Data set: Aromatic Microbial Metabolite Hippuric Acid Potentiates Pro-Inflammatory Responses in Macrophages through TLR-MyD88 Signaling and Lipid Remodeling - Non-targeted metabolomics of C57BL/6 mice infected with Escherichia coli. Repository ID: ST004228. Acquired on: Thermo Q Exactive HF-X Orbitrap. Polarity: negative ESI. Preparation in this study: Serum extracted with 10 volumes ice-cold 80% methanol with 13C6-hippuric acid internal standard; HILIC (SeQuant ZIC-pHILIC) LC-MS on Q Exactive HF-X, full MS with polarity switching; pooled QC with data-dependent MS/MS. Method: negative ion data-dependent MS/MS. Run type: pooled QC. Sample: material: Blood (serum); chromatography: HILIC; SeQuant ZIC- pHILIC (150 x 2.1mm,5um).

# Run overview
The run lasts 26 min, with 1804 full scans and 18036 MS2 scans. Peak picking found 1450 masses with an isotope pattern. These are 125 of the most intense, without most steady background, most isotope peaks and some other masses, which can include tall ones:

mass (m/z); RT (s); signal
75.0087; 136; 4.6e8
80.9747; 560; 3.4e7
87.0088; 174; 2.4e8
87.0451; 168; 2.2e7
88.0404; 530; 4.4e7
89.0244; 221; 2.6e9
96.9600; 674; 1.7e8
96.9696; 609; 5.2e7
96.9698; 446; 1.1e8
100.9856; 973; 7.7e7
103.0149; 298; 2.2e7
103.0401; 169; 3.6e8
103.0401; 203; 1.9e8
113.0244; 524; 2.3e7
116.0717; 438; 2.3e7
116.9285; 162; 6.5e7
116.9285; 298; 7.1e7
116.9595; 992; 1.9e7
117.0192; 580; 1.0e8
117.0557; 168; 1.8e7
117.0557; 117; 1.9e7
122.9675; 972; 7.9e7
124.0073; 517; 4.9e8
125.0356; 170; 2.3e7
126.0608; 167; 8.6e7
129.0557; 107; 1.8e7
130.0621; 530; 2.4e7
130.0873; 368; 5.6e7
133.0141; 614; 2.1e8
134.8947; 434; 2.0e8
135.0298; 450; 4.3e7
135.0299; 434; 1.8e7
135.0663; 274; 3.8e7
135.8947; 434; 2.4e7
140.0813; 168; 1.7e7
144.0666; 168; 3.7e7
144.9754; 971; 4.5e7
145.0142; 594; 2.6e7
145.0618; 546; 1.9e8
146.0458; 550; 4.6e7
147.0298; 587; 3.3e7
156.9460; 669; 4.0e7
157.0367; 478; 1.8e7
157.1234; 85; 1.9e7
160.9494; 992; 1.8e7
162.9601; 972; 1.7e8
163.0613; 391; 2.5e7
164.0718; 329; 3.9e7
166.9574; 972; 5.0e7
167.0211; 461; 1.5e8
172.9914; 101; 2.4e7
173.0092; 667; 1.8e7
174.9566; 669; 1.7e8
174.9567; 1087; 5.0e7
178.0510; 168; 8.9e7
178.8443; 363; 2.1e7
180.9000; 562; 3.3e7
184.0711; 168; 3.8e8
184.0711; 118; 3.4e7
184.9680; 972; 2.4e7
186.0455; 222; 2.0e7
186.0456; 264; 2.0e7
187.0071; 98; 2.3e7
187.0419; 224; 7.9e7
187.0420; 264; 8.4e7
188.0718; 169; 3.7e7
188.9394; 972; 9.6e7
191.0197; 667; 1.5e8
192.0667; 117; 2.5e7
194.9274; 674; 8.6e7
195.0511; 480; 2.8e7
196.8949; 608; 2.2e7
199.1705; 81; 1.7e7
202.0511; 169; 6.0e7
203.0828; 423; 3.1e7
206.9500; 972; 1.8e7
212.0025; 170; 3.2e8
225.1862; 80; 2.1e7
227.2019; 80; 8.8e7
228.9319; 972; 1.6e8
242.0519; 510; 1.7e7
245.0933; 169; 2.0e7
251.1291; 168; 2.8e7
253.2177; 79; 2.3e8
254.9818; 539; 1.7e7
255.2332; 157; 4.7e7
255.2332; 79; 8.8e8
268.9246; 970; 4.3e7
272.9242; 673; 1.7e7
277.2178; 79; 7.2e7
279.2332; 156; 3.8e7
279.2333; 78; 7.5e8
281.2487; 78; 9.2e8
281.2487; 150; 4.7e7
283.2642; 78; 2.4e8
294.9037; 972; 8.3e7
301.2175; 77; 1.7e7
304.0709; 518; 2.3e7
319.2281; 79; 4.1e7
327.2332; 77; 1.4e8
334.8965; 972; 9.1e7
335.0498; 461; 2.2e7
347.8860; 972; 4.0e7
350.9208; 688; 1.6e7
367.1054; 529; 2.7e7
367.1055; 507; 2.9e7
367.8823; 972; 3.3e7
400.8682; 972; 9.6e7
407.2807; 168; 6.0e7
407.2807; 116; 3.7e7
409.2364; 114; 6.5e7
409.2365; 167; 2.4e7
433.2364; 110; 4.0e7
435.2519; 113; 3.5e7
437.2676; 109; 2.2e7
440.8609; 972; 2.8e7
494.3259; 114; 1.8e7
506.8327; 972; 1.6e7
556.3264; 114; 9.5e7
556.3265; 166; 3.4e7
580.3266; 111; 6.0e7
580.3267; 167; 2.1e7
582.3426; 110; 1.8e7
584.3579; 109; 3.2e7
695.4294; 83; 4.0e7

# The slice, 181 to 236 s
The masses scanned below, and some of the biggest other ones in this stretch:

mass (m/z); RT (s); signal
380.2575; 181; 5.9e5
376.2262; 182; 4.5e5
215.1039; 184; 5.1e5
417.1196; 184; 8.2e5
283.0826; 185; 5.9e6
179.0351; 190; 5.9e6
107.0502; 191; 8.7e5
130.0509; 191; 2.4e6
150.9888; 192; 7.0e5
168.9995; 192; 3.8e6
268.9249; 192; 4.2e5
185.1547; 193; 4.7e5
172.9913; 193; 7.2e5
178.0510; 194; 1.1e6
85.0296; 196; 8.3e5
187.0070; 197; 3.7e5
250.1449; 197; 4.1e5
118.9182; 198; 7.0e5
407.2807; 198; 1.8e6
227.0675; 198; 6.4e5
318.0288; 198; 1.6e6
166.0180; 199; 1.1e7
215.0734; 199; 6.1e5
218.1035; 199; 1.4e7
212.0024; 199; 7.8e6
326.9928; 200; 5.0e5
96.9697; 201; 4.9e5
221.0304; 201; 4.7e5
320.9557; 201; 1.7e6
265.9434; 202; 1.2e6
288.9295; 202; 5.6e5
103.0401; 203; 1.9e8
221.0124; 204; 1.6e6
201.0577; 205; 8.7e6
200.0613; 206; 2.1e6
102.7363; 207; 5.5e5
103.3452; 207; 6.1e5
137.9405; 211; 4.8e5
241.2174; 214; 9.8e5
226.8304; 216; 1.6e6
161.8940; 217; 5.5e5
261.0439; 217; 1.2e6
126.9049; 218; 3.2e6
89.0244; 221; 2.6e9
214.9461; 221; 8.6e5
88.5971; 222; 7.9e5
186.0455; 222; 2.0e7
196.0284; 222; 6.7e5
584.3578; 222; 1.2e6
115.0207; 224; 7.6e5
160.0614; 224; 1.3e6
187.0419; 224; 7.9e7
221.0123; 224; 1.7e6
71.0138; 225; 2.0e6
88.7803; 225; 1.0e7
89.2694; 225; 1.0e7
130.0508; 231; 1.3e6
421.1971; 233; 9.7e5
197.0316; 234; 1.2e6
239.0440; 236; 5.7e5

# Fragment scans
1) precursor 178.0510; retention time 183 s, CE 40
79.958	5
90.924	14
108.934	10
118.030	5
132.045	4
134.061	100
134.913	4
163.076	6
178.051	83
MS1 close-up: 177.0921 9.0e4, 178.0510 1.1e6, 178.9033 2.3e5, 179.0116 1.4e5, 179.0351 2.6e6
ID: C9H8NO3-; most likely C9H9NO3 as [M-H]-. No structure assigned. (p = 0.99).
Ranked candidates for C9H9NO3 [M-H]-:
Hippuric acid, O=C(O)CNC(=O)c1ccccc1, p=0.19
[CH-]=[NH+]C1=CC2OC2(C=CC(=O)O)C1, p=0.10
3,4-dihydro-2H-1,4-benzoxazine-2-carboxylic acid, O=C(O)C1CNc2ccccc2O1, p=0.05
4-Acetamidobenzoic acid, CC(=O)Nc1ccc(C(=O)O)cc1, p=0.03
not listed, p=0.63
Annotated peaks:
118.030: C7H4NO- loss of C2H4O2
134.061: C8H8NO- loss of CO2
178.051: precursor

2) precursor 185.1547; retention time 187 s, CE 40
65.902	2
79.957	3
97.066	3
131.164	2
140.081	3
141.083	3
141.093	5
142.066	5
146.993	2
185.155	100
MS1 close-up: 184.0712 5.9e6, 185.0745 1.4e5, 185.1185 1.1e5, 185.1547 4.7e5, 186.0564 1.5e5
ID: C11H21O2-; most likely C11H22O2 as [M-H]-. No structure assigned. The spectrum may be mixed.

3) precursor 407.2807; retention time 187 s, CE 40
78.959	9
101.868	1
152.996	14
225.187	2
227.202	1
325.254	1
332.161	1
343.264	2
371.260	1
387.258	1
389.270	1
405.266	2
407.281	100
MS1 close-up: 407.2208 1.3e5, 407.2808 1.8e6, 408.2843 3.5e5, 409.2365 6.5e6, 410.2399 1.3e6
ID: Tentative composition C24H39O5-.

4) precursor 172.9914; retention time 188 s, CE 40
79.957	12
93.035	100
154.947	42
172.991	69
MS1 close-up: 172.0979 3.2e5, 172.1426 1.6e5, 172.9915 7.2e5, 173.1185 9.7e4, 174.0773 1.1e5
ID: Likely Phenylsulfate, O=S(=O)(O)Oc1ccccc1 (C6H6O4S, [M-H]-). (p = 0.89). Class: Organic sulfuric acids and derivatives.
Ranked candidates for C6H6O4S [M-H]-:
Phenylsulfate, O=S(=O)(O)Oc1ccccc1, p=0.89
not listed, p=0.11
Annotated peaks:
93.035: C6H5O- (piece *Oc1ccccc1)
172.991: precursor

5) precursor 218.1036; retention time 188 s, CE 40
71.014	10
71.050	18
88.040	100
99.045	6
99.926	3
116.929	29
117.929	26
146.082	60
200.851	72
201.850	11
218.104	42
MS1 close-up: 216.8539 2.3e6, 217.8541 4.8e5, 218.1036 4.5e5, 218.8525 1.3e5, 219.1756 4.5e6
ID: The ion is C9H16NO5-. (p = 1.00). Class: Organooxygen compounds.
Annotated peaks:
71.014: C3H3O2-
71.050: C4H7O-
88.040: C3H6NO2-
99.045: C5H7O2-
146.082: C6H12NO3- loss of C3H4O2
218.104: precursor

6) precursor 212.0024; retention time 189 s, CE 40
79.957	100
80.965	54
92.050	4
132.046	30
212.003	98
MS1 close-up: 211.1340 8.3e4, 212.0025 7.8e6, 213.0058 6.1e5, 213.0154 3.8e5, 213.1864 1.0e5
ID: [M-H]- of Indoxyl sulfate (C8H7NO4S); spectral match. OS(=O)(=O)Oc1c[nH]c2ccccc12.
Annotated peaks:
80.965: HO3S-
92.050: C6H6N-
132.046: C8H6NO- (piece *Oc1c[nH]c2ccccc12)
212.003: precursor

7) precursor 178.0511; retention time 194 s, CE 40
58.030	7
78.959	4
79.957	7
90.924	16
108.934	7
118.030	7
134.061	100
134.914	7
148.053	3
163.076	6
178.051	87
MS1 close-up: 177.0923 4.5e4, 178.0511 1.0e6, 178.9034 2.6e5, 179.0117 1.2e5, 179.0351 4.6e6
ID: C9H8NO3-; most likely C9H9NO3 as [M-H]-. No structure assigned. (p = 0.98).
Ranked candidates for C9H9NO3 [M-H]-:
Hippuric acid, O=C(O)CNC(=O)c1ccccc1, p=0.19
[CH-]=[NH+]C1=CC2OC2(C=CC(=O)O)C1, p=0.10
3,4-dihydro-2H-1,4-benzoxazine-2-carboxylic acid, O=C(O)C1CNc2ccccc2O1, p=0.05
4-Acetamidobenzoic acid, CC(=O)Nc1ccc(C(=O)O)cc1, p=0.03
not listed, p=0.63
Annotated peaks:
58.030: C2H4NO-
118.030: C7H4NO- loss of C2H4O2
134.061: C8H8NO- loss of CO2
178.051: precursor

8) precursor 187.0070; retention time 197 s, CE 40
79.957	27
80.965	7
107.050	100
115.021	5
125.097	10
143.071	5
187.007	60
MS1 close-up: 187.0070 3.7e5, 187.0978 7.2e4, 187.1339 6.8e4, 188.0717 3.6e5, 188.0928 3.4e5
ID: Likely p-Cresol sulfate, Cc1ccc(OS(=O)(=O)O)cc1 (C7H8O4S, [M-H]-). (p = 0.72). Class: Organic sulfuric acids and derivatives.
Ranked candidates for C7H8O4S [M-H]-:
p-Cresol sulfate, Cc1ccc(OS(=O)(=O)O)cc1, p=0.72
o-cresol sulfate, Cc1ccccc1OS(=O)(=O)O, p=0.05
not listed, p=0.23
Annotated peaks:
80.965: HO3S-
107.050: C7H7O- (piece *Oc1ccc(C)cc1)
187.007: precursor

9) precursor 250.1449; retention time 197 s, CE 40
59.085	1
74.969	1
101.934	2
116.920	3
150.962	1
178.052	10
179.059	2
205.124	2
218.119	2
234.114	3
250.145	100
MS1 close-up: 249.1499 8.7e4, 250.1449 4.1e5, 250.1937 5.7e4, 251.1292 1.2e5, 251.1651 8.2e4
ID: C14H20NO3-; most likely C14H21NO3 as [M-H]-. No structure assigned. (p = 0.89).
Annotated peaks:
178.052: C9H8NO3- loss of C5H12
179.059: C9H9NO3-•
205.124: C13H17O2- loss of CH3NO
218.119: C13H16NO2- loss of CH4O
234.114: C13H16NO3- loss of CH4
250.145: precursor

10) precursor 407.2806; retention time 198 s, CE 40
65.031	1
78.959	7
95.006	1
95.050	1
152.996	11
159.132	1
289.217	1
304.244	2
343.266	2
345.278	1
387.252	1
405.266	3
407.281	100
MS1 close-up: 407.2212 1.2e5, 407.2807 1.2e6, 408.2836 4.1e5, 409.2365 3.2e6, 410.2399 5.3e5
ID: Tentative composition C24H39O5-.

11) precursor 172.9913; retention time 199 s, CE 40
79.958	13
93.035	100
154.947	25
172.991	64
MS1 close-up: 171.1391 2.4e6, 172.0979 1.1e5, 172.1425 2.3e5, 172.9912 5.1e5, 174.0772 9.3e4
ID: C6H6O4S, seen as [M-H]-; assigned to Phenylsulfate, O=S(=O)(O)Oc1ccccc1. (p = 0.90). Class: Organic sulfuric acids and derivatives.
Ranked candidates for C6H6O4S [M-H]-:
Phenylsulfate, O=S(=O)(O)Oc1ccccc1, p=0.90
not listed, p=0.10
Annotated peaks:
93.035: C6H5O- (piece *Oc1ccccc1)
172.991: precursor

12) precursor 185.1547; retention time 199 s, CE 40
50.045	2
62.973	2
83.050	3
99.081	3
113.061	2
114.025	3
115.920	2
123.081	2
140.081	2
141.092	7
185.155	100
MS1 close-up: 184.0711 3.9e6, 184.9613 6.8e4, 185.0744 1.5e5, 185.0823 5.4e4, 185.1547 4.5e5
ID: The ion is C11H21O2-. (p = 0.94).
Annotated peaks:
83.050: C5H7O-
99.081: C6H11O- loss of C5H10O
113.061: C6H9O2- loss of C5H12
123.081: C8H11O-
141.092: C8H13O2- loss of C3H8
185.155: precursor

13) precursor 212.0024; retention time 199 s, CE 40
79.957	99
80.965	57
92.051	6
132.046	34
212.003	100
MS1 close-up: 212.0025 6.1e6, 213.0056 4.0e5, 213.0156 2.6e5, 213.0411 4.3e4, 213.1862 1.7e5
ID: [M-H]- of Indoxyl sulfate (C8H7NO4S); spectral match. O=S(=O)(O)Oc1c[nH]c2ccccc12.
Annotated peaks:
80.965: HO3S-
92.051: C6H6N-
132.046: C8H6NO- (piece *Oc1c[nH]c2ccccc12)
212.003: precursor

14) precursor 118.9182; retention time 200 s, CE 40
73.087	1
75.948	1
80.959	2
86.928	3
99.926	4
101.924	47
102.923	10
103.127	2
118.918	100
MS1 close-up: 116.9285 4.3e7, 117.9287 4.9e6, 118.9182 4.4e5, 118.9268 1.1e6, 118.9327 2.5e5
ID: Likely inorganic or metal-containing ion. (p = 0.80) The spectrum may be mixed.

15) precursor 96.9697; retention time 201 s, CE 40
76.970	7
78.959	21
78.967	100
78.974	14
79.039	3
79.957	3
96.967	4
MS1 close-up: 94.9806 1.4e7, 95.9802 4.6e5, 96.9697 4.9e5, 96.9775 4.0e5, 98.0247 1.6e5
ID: Likely inorganic or metal-containing ion. (p = 0.80)

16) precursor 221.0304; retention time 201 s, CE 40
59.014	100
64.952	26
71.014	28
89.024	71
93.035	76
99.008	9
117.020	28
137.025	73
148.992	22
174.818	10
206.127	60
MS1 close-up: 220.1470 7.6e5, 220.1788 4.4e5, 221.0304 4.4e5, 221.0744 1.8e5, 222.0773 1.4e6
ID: Best formula C7H10O8 as [M-H]-; not identified further.
Annotated peaks:
59.014: C2H3O2-
71.014: C3H3O2-
89.024: C3H5O3-
99.008: C4H3O3-
117.020: C4H5O4-

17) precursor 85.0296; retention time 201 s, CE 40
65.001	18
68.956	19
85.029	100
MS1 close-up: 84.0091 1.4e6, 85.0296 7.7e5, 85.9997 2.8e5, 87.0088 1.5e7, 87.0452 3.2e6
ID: Tentative composition C4H5O2-.

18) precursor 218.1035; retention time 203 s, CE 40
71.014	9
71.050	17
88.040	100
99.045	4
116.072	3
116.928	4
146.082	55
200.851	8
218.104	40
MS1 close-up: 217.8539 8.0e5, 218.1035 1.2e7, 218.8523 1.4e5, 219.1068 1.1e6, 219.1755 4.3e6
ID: Putatively pantothenic acid (C9H17NO5, [M-H]-): OC(C(=O)NCCC(=O)O)C(C)(C)CO. Class: Organooxygen compounds.
Annotated peaks:
71.014: C3H3O2-
71.050: C4H7O- (piece *C(C)(C)CO)
88.040: C3H6NO2-
99.045: C5H7O2-
116.072: C5H10NO2-
146.082: C6H12NO3- (piece *NC(=O)C(O)C(C)(C)CO)
218.104: precursor

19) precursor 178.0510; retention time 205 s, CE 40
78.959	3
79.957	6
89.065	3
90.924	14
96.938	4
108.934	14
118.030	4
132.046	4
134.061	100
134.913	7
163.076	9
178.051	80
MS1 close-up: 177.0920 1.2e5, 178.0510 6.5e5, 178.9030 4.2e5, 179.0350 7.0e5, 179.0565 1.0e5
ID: C9H8NO3-; most likely C9H9NO3 as [M-H]-. No structure assigned. (p = 0.99).
Ranked candidates for C9H9NO3 [M-H]-:
Hippuric acid, O=C(O)CNC(=O)c1ccccc1, p=0.19
[CH-]=[NH+]C1=CC2OC2(C=CC(=O)O)C1, p=0.10
3,4-dihydro-2H-1,4-benzoxazine-2-carboxylic acid, O=C(O)C1CNc2ccccc2O1, p=0.05
4-Acetamidobenzoic acid, CC(=O)Nc1ccc(C(=O)O)cc1, p=0.03
not listed, p=0.63
Annotated peaks:
134.061: C8H8NO- loss of CO2
178.051: precursor

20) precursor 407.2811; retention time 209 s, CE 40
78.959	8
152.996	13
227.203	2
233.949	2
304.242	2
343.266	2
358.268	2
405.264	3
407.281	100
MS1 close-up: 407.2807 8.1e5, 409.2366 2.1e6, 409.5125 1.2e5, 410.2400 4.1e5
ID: Tentative composition C24H39O5-.

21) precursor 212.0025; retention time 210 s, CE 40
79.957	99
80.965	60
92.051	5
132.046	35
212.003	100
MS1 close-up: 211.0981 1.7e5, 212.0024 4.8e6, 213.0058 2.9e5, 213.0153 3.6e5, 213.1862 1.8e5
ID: Level 2: Indoxyl sulfate | C8H7NO4S | [M-H]- | O=S(=O)(O)Oc1c[nH]c2ccccc12. Class: Organic acids and derivatives > Organic sulfuric acids and derivatives.
Annotated peaks:
80.965: HO3S-
92.051: C6H6N-
132.046: C8H6NO- (piece *Oc1c[nH]c2ccccc12)
212.003: precursor

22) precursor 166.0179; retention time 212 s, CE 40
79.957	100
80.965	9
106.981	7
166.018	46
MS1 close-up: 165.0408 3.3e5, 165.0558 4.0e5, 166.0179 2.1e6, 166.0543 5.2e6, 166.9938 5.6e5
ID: Likely N-Acetyltaurine, CC(=O)NCCS(=O)(=O)O (C4H9NO4S, [M-H]-). (p = 0.72) Class: Organic sulfonic acids and derivatives. The spectrum may be mixed.
Ranked candidates for C4H9NO4S [M-H]-:
N-Acetyltaurine, CC(=O)NCCS(=O)(=O)O, p=0.72
not listed, p=0.28
Annotated peaks:
80.965: HO3S- loss of C4H7NO
106.981: C2H3O3S- loss of C2H5NO
166.018: precursor

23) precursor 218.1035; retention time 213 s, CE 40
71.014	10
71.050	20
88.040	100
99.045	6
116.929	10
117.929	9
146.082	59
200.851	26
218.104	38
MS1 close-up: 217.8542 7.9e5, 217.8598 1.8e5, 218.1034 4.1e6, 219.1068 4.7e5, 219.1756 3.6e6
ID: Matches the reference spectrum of pantothenic acid. Formula C9H17NO5, ion [M-H]-, structure CC(C)(CO)C(O)C(=O)NCCC(=O)O. Belongs to Organic oxygen compounds > Organooxygen compounds.
Annotated peaks:
71.014: C3H3O2-
71.050: C4H7O- (piece *C(C)(C)CO)
88.040: C3H6NO2-
99.045: C5H7O2-
146.082: C6H12NO3- (piece *NC(=O)C(O)C(C)(C)CO)
218.104: precursor

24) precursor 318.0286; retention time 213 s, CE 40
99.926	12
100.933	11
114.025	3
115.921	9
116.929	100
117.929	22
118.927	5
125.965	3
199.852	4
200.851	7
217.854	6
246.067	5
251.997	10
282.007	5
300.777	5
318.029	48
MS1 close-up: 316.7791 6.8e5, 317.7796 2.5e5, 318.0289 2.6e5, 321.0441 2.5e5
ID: Likely inorganic or metal-containing ion. (p = 0.80)

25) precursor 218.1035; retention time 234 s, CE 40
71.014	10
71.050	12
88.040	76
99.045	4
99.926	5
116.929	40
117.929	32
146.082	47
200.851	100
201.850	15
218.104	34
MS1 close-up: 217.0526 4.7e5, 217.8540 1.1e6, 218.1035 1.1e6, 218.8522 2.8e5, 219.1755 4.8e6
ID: [M-H]- of C9H17NO5; best candidate, uncertain: pantothenic acid, CC(C)(CO)C(O)C(=O)NCCC(=O)O. The spectrum may be mixed.

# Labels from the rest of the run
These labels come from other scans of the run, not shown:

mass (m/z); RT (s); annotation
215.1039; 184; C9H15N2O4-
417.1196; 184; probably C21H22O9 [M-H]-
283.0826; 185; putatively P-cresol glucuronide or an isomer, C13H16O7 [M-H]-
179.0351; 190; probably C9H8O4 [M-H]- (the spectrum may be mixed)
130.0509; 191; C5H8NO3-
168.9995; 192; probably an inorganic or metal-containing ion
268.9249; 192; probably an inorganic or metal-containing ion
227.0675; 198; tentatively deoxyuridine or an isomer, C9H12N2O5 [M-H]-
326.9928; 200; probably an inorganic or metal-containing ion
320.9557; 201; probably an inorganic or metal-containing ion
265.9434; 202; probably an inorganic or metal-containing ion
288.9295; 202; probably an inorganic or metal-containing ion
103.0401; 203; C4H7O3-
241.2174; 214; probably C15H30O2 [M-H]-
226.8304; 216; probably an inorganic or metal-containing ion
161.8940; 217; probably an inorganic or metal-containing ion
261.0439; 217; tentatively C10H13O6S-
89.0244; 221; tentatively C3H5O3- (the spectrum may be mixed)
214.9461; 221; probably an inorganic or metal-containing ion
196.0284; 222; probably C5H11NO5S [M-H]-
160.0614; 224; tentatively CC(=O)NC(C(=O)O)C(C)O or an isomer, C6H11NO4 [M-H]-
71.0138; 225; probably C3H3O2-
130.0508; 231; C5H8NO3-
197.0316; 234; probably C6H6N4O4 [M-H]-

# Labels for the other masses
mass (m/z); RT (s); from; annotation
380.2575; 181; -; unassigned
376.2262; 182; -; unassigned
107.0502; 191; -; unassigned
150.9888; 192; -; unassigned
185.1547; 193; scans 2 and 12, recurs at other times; probably C11H22O2 [M-H]- (the spectrum may be mixed) (perhaps background, or a peak's tail)
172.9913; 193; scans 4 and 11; likely Phenylsulfate, C6H6O4S [M-H]-
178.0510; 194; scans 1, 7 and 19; probably C9H9NO3 [M-H]-
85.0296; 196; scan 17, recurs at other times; tentatively C4H5O2- (perhaps background, or a peak's tail)
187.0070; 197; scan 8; likely p-Cresol sulfate, C7H8O4S [M-H]-
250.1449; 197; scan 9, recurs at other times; probably C14H21NO3 [M-H]- (perhaps background, or a peak's tail)
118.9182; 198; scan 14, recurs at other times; probably an inorganic or metal-containing ion (perhaps background, or a peak's tail)
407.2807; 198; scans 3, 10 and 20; tentatively C24H39O5-
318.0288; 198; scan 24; probably an inorganic or metal-containing ion
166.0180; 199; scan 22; likely N-Acetyltaurine, C4H9NO4S [M-H]- (the spectrum may be mixed)
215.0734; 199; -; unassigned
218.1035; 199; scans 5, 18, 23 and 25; putatively pantothenic acid, C9H17NO5 [M-H]-
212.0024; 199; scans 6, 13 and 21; putatively Indoxyl sulfate, C8H7NO4S [M-H]-
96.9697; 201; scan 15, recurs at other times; probably an inorganic or metal-containing ion (perhaps background, or a peak's tail)
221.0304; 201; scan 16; probably C7H10O8 [M-H]-
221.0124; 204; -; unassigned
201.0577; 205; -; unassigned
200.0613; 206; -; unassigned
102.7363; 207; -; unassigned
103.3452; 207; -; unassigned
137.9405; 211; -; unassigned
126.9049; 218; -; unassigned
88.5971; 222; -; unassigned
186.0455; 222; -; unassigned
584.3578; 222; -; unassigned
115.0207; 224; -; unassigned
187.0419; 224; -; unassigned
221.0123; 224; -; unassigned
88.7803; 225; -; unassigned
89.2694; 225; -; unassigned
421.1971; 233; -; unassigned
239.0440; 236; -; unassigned